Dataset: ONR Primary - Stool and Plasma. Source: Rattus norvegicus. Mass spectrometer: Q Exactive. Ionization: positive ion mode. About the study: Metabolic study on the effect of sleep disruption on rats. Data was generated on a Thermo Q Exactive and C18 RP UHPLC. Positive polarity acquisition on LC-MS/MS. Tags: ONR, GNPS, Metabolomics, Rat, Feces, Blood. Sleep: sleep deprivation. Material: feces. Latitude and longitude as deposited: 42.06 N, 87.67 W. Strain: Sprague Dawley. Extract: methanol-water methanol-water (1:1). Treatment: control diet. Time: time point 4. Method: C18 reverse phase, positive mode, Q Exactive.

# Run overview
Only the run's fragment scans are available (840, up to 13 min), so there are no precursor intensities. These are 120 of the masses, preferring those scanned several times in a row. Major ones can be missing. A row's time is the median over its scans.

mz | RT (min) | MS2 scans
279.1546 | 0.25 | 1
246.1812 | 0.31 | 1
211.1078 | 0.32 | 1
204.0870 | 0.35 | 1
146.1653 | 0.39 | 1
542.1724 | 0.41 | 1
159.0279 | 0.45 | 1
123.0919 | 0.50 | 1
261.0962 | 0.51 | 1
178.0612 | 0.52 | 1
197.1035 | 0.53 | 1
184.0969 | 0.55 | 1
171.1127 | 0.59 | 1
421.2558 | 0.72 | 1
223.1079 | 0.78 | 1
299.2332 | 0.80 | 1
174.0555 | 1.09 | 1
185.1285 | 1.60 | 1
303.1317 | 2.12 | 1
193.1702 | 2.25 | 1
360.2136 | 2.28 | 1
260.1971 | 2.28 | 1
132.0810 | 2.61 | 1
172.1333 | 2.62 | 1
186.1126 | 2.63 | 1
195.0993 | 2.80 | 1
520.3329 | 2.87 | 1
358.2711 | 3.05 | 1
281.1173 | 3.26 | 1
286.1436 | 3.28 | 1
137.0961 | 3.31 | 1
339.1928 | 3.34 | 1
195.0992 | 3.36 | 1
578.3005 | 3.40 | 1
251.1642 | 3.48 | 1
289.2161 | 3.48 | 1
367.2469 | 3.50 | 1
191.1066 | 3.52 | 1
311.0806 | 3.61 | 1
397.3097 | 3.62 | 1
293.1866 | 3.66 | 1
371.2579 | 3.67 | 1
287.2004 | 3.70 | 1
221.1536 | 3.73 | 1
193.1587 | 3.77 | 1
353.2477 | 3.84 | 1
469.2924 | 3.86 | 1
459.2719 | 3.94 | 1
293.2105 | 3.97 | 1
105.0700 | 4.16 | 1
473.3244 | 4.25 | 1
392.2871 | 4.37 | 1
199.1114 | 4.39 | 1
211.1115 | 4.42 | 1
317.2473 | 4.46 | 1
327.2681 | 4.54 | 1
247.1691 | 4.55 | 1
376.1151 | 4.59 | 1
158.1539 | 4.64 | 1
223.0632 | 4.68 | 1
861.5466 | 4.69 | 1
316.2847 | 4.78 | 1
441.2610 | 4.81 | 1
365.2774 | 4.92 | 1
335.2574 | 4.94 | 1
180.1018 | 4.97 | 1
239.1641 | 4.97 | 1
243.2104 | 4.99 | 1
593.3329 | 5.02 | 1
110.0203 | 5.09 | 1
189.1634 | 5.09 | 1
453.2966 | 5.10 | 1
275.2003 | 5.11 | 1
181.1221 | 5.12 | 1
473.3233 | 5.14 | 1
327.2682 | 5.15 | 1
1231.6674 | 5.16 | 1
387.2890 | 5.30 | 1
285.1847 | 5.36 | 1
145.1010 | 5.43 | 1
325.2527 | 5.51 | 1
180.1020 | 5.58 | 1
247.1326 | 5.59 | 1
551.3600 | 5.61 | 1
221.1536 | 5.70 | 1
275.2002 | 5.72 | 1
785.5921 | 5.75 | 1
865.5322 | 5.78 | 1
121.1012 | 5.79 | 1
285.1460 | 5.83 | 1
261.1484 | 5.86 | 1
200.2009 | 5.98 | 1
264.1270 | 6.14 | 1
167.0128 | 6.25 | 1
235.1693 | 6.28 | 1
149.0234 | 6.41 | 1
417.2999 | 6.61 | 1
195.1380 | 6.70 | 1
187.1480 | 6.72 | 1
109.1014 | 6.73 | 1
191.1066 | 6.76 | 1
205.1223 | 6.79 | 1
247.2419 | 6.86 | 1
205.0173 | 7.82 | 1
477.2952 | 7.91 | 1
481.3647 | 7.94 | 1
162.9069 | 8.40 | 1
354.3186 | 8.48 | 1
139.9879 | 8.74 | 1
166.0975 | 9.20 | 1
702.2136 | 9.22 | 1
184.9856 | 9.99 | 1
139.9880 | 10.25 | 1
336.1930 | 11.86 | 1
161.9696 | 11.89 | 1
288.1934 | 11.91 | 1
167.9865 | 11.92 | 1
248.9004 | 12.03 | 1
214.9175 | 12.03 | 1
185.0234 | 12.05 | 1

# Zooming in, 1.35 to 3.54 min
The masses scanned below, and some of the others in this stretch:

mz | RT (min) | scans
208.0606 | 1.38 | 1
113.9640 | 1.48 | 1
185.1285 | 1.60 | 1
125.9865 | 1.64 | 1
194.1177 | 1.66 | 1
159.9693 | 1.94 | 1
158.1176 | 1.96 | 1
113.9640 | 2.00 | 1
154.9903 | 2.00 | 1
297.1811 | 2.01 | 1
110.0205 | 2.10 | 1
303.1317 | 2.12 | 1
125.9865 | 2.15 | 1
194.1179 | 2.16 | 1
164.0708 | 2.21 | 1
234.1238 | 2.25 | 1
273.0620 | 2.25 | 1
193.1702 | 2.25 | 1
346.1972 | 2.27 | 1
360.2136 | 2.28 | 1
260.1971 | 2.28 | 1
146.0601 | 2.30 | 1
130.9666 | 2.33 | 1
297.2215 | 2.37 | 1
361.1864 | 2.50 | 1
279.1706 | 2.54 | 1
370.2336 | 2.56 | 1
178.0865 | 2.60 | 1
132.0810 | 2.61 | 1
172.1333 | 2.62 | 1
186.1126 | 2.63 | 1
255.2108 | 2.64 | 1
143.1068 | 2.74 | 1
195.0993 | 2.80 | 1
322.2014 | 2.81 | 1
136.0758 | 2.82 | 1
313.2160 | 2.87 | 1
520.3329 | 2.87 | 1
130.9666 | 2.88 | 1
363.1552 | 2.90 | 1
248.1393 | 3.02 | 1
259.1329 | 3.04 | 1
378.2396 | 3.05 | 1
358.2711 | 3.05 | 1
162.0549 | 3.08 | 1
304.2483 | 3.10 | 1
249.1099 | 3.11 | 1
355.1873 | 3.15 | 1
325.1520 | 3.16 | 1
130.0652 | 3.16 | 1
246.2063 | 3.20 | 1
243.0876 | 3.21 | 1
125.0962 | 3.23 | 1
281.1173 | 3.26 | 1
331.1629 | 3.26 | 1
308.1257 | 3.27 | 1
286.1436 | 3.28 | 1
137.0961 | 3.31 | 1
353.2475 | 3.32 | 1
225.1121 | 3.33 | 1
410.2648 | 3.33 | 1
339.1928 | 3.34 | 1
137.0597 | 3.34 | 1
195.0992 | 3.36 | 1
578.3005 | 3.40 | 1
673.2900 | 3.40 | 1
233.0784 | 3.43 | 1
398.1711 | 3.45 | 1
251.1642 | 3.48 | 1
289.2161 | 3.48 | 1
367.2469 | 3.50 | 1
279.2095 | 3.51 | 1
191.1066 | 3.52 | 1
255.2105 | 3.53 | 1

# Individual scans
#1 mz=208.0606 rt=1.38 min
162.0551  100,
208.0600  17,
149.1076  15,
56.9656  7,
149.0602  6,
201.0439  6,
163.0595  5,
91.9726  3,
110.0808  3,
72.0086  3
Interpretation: Ion C10H10NO4+, likely [M+H]+ of C10H9NO4; structure open.
Fragment ions: 149.0602 C9H9O2+; 162.0551 C9H8NO2+; 208.0600 precursor
Candidates for C10H9NO4 [M+H]+, with the chance of each: 0.07 JS-1, O=C(O)C1Cc2cc(O)c(O)cc2C=N1; 0.06 O=C1NC(C(=O)O)Cc2ccc(O)cc21; 0.03 2-(5,6-dihydroxy-1H-indol-3-yl)acetic acid, O=C(O)Cc1c[nH]c2cc(O)c(O)cc12; 0.84 other

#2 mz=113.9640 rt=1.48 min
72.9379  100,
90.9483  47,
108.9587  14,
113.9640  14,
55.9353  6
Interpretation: Likely iron adduct ion: FeC2H4NO+.

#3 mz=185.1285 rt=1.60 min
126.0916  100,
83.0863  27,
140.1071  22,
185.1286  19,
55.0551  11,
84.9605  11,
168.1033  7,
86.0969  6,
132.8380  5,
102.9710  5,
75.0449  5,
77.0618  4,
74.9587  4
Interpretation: Ion C9H17N2O2+, likely [M+H]+ of C9H16N2O2; structure open.
Fragment ions: 55.0551 C4H7+; 75.0449 C3H7O2+; 83.0863 C6H11+; 86.0969 C5H12N+; 126.0916 C7H12NO+; 140.1071 C8H14NO+; 168.1033 C9H14NO2+; 185.1286 precursor

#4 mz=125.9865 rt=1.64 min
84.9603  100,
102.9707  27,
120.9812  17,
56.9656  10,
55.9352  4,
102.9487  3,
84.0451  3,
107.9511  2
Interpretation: Likely calcium adduct ion: CaC3H4NO2+.

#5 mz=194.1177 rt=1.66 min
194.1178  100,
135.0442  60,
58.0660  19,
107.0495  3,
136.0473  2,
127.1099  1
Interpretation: Tentatively (4-carboxyphenyl)methyl-trimethylazanium, C[N+](C)(C)Cc1ccc(C(=O)O)cc1 (C11H16NO2, [M]+).
Fragment ions: 58.0660 C3H8N+; 107.0495 C7H7O+; 135.0442 C8H7O2+; 194.1178 precursor
Candidates for C11H16NO2 [M]+, with the chance of each: 0.58 (4-carboxyphenyl)methyl-trimethylazanium, C[N+](C)(C)Cc1ccc(C(=O)O)cc1; 0.06 (3-carboxyphenyl)methyl-trimethylazanium, C[N+](C)(C)Cc1cccc(C(=O)O)c1; 0.36 other

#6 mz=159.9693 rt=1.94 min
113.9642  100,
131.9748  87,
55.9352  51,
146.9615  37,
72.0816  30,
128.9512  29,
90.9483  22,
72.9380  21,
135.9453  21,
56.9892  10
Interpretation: Likely inorganic or metal-containing ion.

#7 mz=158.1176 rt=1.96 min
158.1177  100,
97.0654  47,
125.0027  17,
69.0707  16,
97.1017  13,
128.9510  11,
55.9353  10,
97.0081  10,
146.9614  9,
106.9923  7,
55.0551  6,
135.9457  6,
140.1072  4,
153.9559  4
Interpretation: Ion formula C8H16NO2+; adduct and structure open. This scan alone may not settle the call.
Fragment ions: 55.0551 C4H7+; 69.0707 C5H9+; 97.0654 C6H9O+; 97.1017 C7H13+; 140.1072 C8H14NO+; 158.1177 precursor

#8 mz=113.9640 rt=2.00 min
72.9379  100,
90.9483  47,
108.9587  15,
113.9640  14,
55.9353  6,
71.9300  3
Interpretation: Likely iron adduct ion: FeC2H4NO+.

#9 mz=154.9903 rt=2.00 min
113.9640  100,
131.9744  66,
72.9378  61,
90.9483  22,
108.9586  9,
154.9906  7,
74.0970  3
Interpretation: Likely inorganic or metal-containing ion.

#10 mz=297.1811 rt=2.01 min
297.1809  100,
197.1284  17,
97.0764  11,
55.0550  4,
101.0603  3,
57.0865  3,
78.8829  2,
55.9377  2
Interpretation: Tentative composition C15H25N2O4+.
Fragment ions: 55.0550 C4H7+; 97.0764 C5H9N2+; 101.0603 C5H9O2+; 197.1284 C10H17N2O2+; 297.1809 precursor

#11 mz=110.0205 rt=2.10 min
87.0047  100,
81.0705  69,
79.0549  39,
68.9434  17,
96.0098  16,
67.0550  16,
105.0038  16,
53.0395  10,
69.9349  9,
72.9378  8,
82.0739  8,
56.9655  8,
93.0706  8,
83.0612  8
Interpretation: Likely inorganic or metal-containing ion. This scan alone may not settle the call.

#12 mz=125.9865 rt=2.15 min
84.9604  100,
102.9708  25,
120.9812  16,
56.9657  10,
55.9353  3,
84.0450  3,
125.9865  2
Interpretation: Likely calcium adduct ion: CaC3H4NO2+.

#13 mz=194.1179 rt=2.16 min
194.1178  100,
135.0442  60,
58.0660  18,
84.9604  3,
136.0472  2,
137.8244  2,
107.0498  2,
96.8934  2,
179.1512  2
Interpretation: Tentatively (4-carboxyphenyl)methyl-trimethylazanium, C[N+](C)(C)Cc1ccc(C(=O)O)cc1 (C11H16NO2, [M]+).
Fragment ions: 58.0660 C3H8N+; 135.0442 C8H7O2+; 194.1178 precursor
Candidates for C11H16NO2 [M]+, with the chance of each: 0.57 (4-carboxyphenyl)methyl-trimethylazanium, C[N+](C)(C)Cc1ccc(C(=O)O)cc1; 0.06 (3-carboxyphenyl)methyl-trimethylazanium, C[N+](C)(C)Cc1cccc(C(=O)O)c1; 0.37 other

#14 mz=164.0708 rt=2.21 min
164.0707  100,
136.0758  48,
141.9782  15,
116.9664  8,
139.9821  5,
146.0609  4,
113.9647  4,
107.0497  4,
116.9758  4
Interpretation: Ion C9H10NO2+, likely [M+H]+ of C9H9NO2; structure open. This scan alone may not settle the call.
Fragment ions: 107.0497 C7H7O+; 136.0758 C8H10NO+; 146.0609 C9H8NO+; 164.0707 precursor
Candidates for C9H9NO2 [M+H]+, with the chance of each: 0.16 N-[(3Z)-3-ethylidene-6-oxocyclohexa-1,4-dien-1-yl]formamide, CC=C1C=CC(=O)C(NC=O)=C1; 0.05 O=CNC=Cc1ccc(O)cc1; 0.03 2-methyl-3a,7a-dihydroisoindole-1,3-dione, CN1C(=O)C2C=CC=CC2C1=O; 0.03 N-[(E)-2-(3-hydroxyphenyl)ethenyl]formamide, O=CNC=Cc1cccc(O)c1; 0.73 other

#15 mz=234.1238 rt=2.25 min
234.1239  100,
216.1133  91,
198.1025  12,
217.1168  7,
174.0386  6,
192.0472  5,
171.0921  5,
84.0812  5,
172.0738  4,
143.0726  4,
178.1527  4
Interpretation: Tentative composition C12H16N3O2+.
Fragment ions: 84.0812 C5H10N+; 171.0921 C11H11N2+; 198.1025 C12H12N3+; 216.1133 C12H14N3O+; 234.1239 precursor

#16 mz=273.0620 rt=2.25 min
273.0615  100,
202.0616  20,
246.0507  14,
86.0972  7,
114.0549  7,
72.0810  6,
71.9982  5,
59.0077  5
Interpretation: Tentative composition C12H9N4O4+. This scan alone may not settle the call.
Fragment ions: 202.0616 C10H8N3O2+; 246.0507 C11H8N3O4+; 273.0615 precursor
Candidates for C12H8N4O4 [M+H]+, with the chance of each: 0.07 10-methyl-2,4-dioxobenzo[g]pteridine-7-carboxylic acid, Cn1c2nc(=O)[nH]c(=O)c-2nc2cc(C(=O)O)ccc21; 0.04 8-methyl-2,4-dioxo-1H-benzo[g]pteridine-7-carboxylic acid, Cc1cc2nc3[nH]c(=O)[nH]c(=O)c3nc2cc1C(=O)O; 0.03 7-methyl-2,4-dioxo-1H-benzo[g]pteridine-8-carboxylic acid, Cc1cc2nc3c(=O)[nH]c(=O)[nH]c3nc2cc1C(=O)O; 0.86 other

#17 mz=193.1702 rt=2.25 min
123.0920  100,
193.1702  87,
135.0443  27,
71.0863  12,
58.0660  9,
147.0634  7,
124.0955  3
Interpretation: Tentative composition C12H21N2+.
Fragment ions: 58.0660 C3H8N+; 71.0863 C5H11+; 123.0920 C7H11N2+; 193.1702 precursor

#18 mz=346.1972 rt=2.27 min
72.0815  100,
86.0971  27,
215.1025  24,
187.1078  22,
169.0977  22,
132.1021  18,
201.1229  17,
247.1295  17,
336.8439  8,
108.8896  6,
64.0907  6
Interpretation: Tentatively Val-Asp-Ile, CCC(C)C(NC(=O)C(CC(=O)O)NC(=O)C(N)C(C)C)C(=O)O or a related isomer (C15H27N3O6, [M+H]+).
Fragment ions: 72.0815 C4H10N+; 86.0971 C5H12N+; 132.1021 C6H14NO2+; 169.0977 C8H13N2O2+; 187.1078 C8H15N2O3+; 215.1025 C9H15N2O4+; 247.1295 C10H19N2O5+
Candidates for C15H27N3O6 [M+H]+, with the chance of each: 0.15 Val-Asp-Ile, CCC(C)C(NC(=O)C(CC(=O)O)NC(=O)C(N)C(C)C)C(=O)O; 0.06 Val-Asp-Leu, CC(C)CC(NC(=O)C(CC(=O)O)NC(=O)C(N)C(C)C)C(=O)O; 0.79 other

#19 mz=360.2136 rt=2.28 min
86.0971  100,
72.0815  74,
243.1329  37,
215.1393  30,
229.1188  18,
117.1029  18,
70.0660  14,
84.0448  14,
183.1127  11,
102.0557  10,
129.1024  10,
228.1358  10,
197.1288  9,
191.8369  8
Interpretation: Tentatively Ile-Glu-Val, CCC(C)C(N)C(=O)NC(CCC(=O)O)C(=O)NC(C(=O)O)C(C)C or a related isomer (C16H29N3O6, [M+H]+).
Fragment ions: 70.0660 C4H8N+; 72.0815 C4H10N+; 84.0448 C4H6NO+; 86.0971 C5H12N+; 102.0557 C4H8NO2+; 117.1029 C5H13N2O+; 129.1024 C6H13N2O+; 183.1127 C9H15N2O2+; 197.1288 C10H17N2O2+; 215.1393 C10H19N2O3+; 228.1358 C10H18N3O3+; 229.1188 C10H17N2O4+
Candidates for C16H29N3O6 [M+H]+, with the chance of each: 0.43 Ile-Glu-Val, CCC(C)C(N)C(=O)NC(CCC(=O)O)C(=O)NC(C(=O)O)C(C)C; 0.09 Leu-Glu-Val, CC(C)CC(N)C(=O)NC(CCC(=O)O)C(=O)NC(C(=O)O)C(C)C; 0.48 other

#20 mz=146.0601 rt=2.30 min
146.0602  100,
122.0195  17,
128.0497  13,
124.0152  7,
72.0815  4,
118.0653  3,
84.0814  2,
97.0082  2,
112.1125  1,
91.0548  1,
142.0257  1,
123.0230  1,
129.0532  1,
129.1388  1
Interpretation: Ion formula C9H8NO+; adduct and structure open.

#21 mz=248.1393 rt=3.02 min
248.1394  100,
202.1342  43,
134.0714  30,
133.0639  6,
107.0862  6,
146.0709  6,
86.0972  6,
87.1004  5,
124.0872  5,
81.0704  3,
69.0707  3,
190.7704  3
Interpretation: Ion C13H18N3O2+, likely [M+H]+ of C13H17N3O2; structure open. Class: Carboxylic acids and derivatives.
Fragment ions: 69.0707 C5H9+; 81.0704 C6H9+; 86.0972 C5H12N+; 107.0862 C8H11+; 124.0872 C6H10N3+; 133.0639 C7H7N3+•; 134.0714 C7H8N3+; 146.0709 C8H8N3+; 202.1342 C12H16N3+; 248.1394 precursor
Candidates for C13H17N3O2 [M+H]+, with the chance of each: 0.21 2-(1H-benzimidazol-2-ylamino)-3-methylpentanoic acid, CCC(C)C(Nc1nc2ccccc2[nH]1)C(=O)O; 0.07 2-(1H-benzimidazol-2-ylamino)-4-methylpentanoic acid, CC(C)CC(Nc1nc2ccccc2[nH]1)C(=O)O; 0.72 other

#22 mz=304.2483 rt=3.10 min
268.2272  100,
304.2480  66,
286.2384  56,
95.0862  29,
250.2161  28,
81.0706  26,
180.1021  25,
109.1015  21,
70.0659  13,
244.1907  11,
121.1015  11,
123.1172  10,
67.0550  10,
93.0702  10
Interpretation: Ion C16H34NO4+, likely [M+H]+ of C16H33NO4; structure open.
Fragment ions: 67.0550 C5H7+; 70.0659 C4H8N+; 81.0706 C6H9+; 93.0702 C7H9+; 95.0862 C7H11+; 109.1015 C8H13+; 121.1015 C9H13+; 123.1172 C9H15+; 244.1907 C13H26NO3+; 268.2272 C16H30NO2+; 286.2384 C16H32NO3+; 304.2480 precursor

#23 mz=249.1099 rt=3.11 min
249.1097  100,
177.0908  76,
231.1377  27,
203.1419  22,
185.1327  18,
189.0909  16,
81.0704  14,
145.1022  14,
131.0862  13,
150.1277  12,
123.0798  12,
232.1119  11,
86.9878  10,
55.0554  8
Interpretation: Ion formula C12H18NaO4+; adduct and structure open. Another ion of the same compound would help confirm this.
Fragment ions: 81.0704 C6H9+; 123.0798 C8H11O+; 131.0862 C10H11+; 145.1022 C11H13+; 177.0908 C11H13O2+; 189.0909 C12H13O2+; 249.1097 precursor

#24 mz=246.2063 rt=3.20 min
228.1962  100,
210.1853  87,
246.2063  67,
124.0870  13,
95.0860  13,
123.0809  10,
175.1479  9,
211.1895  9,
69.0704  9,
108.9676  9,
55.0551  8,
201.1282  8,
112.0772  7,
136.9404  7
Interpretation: Ion C13H28NO3+, likely [M+H]+ of C13H27NO3; structure open.
Fragment ions: 55.0551 C4H7+; 69.0704 C5H9+; 95.0860 C7H11+; 123.0809 C8H11O+; 175.1479 C13H19+; 210.1853 C13H24NO+; 228.1962 C13H26NO2+; 246.2063 precursor

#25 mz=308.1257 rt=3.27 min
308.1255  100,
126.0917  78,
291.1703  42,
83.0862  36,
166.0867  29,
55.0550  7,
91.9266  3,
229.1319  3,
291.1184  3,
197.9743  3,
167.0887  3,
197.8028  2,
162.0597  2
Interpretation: Tentatively 3-(4-hydroxyphenyl)-N-[2-(4-hydroxyphenyl)ethyl]propanamide, O=C(CCc1ccc(O)cc1)NCCc1ccc(O)cc1 (C17H19NO3, [M+Na]+). Class: Phenols. Another ion of the same compound would help confirm this.
Fragment ions: 55.0550 C4H7+; 83.0862 C6H11+; 126.0917 C7H12NO+; 166.0867 C9H12NO2+; 308.1255 precursor

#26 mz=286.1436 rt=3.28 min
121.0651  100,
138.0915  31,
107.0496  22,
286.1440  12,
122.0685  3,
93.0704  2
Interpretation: Appears at about the same time as scan 25, and the two masses fit one molecule, C17H19NO3, as [M+Na]+ there and [M+H]+ here. Likely 3-(4-hydroxyphenyl)-N-[2-(4-hydroxyphenyl)ethyl]propanamide, O=C(CCc1ccc(O)cc1)NCCc1ccc(O)cc1 (C17H19NO3, [M+H]+). Class: Phenols.
Fragment ions: 107.0496 C7H7O+ hydroxybenzyl; 121.0651 C8H9O+ (*CCc1ccc(O)cc1); 138.0915 C8H12NO+ (*NCCc1ccc(O)cc1); 286.1440 precursor
Candidates for C17H19NO3 [M+H]+, with the chance of each: 0.72 3-(4-hydroxyphenyl)-N-[2-(4-hydroxyphenyl)ethyl]propanamide, O=C(CCc1ccc(O)cc1)NCCc1ccc(O)cc1; 0.28 other

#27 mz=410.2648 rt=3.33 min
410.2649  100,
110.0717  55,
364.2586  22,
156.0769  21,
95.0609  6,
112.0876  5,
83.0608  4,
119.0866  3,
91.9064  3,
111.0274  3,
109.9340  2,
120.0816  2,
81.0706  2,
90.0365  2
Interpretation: Ion C21H36N3O5+, likely [M+H]+ of C21H35N3O5; structure open. Class: Carboxylic acids and derivatives.
Fragment ions: 81.0706 C6H9+; 83.0608 C4H7N2+; 95.0609 C5H7N2+; 110.0717 C5H8N3+; 112.0876 C5H10N3+; 119.0866 C9H11+; 120.0816 C8H10N+; 156.0769 C6H10N3O2+; 410.2649 precursor
Candidates for C21H35N3O5 [M+H]+, with the chance of each: 0.21 O=C(O)CCCCCCCCCCCCCC(=O)NC(Cc1cnc[nH]1)C(=O)O (in silico); 0.79 other

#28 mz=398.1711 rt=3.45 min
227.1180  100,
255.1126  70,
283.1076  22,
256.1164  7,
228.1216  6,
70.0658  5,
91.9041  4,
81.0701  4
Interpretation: Ion C21H24N3O5+, likely [M+H]+ of C21H23N3O5; structure open. Class: Carboxylic acids and derivatives.
Fragment ions: 70.0658 C4H8N+; 227.1180 C14H15N2O+; 255.1126 C15H15N2O2+; 283.1076 C16H15N2O3+

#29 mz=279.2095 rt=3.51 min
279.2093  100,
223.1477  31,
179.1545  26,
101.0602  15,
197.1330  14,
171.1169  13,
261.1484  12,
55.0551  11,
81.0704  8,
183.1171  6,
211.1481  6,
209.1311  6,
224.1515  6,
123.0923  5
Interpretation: Precursor loses C4H8 to 223.1477, C5H8 to 211.1481. Low-mass fragments fit 171.1169 C13H15+, 81.0704 C6H9+.

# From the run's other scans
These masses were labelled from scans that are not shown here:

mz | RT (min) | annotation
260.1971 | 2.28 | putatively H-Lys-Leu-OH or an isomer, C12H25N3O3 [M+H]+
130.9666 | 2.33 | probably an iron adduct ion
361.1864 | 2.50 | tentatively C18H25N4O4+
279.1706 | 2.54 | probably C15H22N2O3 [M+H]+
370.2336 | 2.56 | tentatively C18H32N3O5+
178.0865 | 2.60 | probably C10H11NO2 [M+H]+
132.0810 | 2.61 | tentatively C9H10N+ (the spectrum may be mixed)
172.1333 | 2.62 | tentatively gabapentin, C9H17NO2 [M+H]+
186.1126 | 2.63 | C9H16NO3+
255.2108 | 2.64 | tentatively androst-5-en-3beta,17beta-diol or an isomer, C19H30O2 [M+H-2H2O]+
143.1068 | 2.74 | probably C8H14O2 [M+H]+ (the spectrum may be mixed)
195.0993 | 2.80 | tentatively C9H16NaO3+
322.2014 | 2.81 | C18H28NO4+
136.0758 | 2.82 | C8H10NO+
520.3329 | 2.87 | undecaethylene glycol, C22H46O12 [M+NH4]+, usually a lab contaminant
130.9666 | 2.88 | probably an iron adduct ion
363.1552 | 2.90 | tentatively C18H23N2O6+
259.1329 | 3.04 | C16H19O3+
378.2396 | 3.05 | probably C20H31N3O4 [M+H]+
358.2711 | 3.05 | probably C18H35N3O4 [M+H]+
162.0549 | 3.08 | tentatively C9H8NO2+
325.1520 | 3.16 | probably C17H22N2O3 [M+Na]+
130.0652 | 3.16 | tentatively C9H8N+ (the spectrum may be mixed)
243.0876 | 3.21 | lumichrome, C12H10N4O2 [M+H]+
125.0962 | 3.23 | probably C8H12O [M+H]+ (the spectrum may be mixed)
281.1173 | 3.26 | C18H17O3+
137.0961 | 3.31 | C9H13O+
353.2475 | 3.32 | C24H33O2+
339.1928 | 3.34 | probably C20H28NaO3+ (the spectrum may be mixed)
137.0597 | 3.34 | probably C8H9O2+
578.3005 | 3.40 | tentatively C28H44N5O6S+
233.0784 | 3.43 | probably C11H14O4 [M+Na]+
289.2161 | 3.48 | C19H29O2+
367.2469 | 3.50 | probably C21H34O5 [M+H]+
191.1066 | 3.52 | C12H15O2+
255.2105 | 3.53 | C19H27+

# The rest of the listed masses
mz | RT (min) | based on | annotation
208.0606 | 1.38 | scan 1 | probably C10H9NO4 [M+H]+
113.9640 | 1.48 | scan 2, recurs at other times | probably an iron adduct ion (perhaps background, or a peak's tail)
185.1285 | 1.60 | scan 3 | probably C9H16N2O2 [M+H]+
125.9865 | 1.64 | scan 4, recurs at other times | probably a calcium adduct ion (perhaps background, or a peak's tail)
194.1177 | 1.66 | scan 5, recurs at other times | tentatively (4-carboxyphenyl)methyl-trimethylazanium, C11H16NO2 [M]+, usually a lab contaminant (perhaps background, or a peak's tail)
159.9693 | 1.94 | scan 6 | probably an inorganic or metal-containing ion
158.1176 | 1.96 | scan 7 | probably C8H16NO2+
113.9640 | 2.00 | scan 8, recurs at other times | probably an iron adduct ion (perhaps background, or a peak's tail)
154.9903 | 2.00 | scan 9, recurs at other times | probably an inorganic or metal-containing ion (perhaps background, or a peak's tail)
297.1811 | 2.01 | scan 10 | tentatively C15H25N2O4+
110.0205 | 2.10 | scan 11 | probably an inorganic or metal-containing ion
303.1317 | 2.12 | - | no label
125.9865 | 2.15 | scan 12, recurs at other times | probably a calcium adduct ion (perhaps background, or a peak's tail)
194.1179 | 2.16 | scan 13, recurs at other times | tentatively (4-carboxyphenyl)methyl-trimethylazanium, C11H16NO2 [M]+, usually a lab contaminant (perhaps background, or a peak's tail)
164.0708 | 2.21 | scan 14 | probably C9H9NO2 [M+H]+
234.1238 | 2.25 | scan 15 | tentatively C12H16N3O2+
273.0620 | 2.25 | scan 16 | tentatively C12H9N4O4+
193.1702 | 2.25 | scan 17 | tentatively C12H21N2+
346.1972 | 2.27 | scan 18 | tentatively Val-Asp-Ile or an isomer, C15H27N3O6 [M+H]+
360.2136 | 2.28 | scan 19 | tentatively Ile-Glu-Val or an isomer, C16H29N3O6 [M+H]+
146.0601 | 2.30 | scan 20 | probably C9H8NO+
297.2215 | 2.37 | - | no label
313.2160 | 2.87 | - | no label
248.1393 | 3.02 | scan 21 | probably C13H17N3O2 [M+H]+
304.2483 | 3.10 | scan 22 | probably C16H33NO4 [M+H]+
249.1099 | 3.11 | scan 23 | probably C12H18NaO4+
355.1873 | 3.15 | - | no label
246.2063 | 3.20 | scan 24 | probably C13H27NO3 [M+H]+
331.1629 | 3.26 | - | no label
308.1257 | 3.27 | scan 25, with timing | probably [M+Na]+ of the molecule that gives 286.1436 (C17H19NO3)
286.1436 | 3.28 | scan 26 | likely 3-(4-hydroxyphenyl)-N-[2-(4-hydroxyphenyl)ethyl]propanamide, C17H19NO3 [M+H]+
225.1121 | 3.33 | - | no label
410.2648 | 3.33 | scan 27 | probably C21H35N3O5 [M+H]+
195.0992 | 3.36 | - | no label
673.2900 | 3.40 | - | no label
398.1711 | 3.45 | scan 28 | probably C21H23N3O5 [M+H]+
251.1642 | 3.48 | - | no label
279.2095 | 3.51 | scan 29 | no label

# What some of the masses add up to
- At 3.28 min, 2 masses probably come from one molecule, likely 3-(4-hydroxyphenyl)-N-[2-(4-hydroxyphenyl)ethyl]propanamide (C17H19NO3): 286.1436 [M+H]+ and 308.1257 [M+Na]+.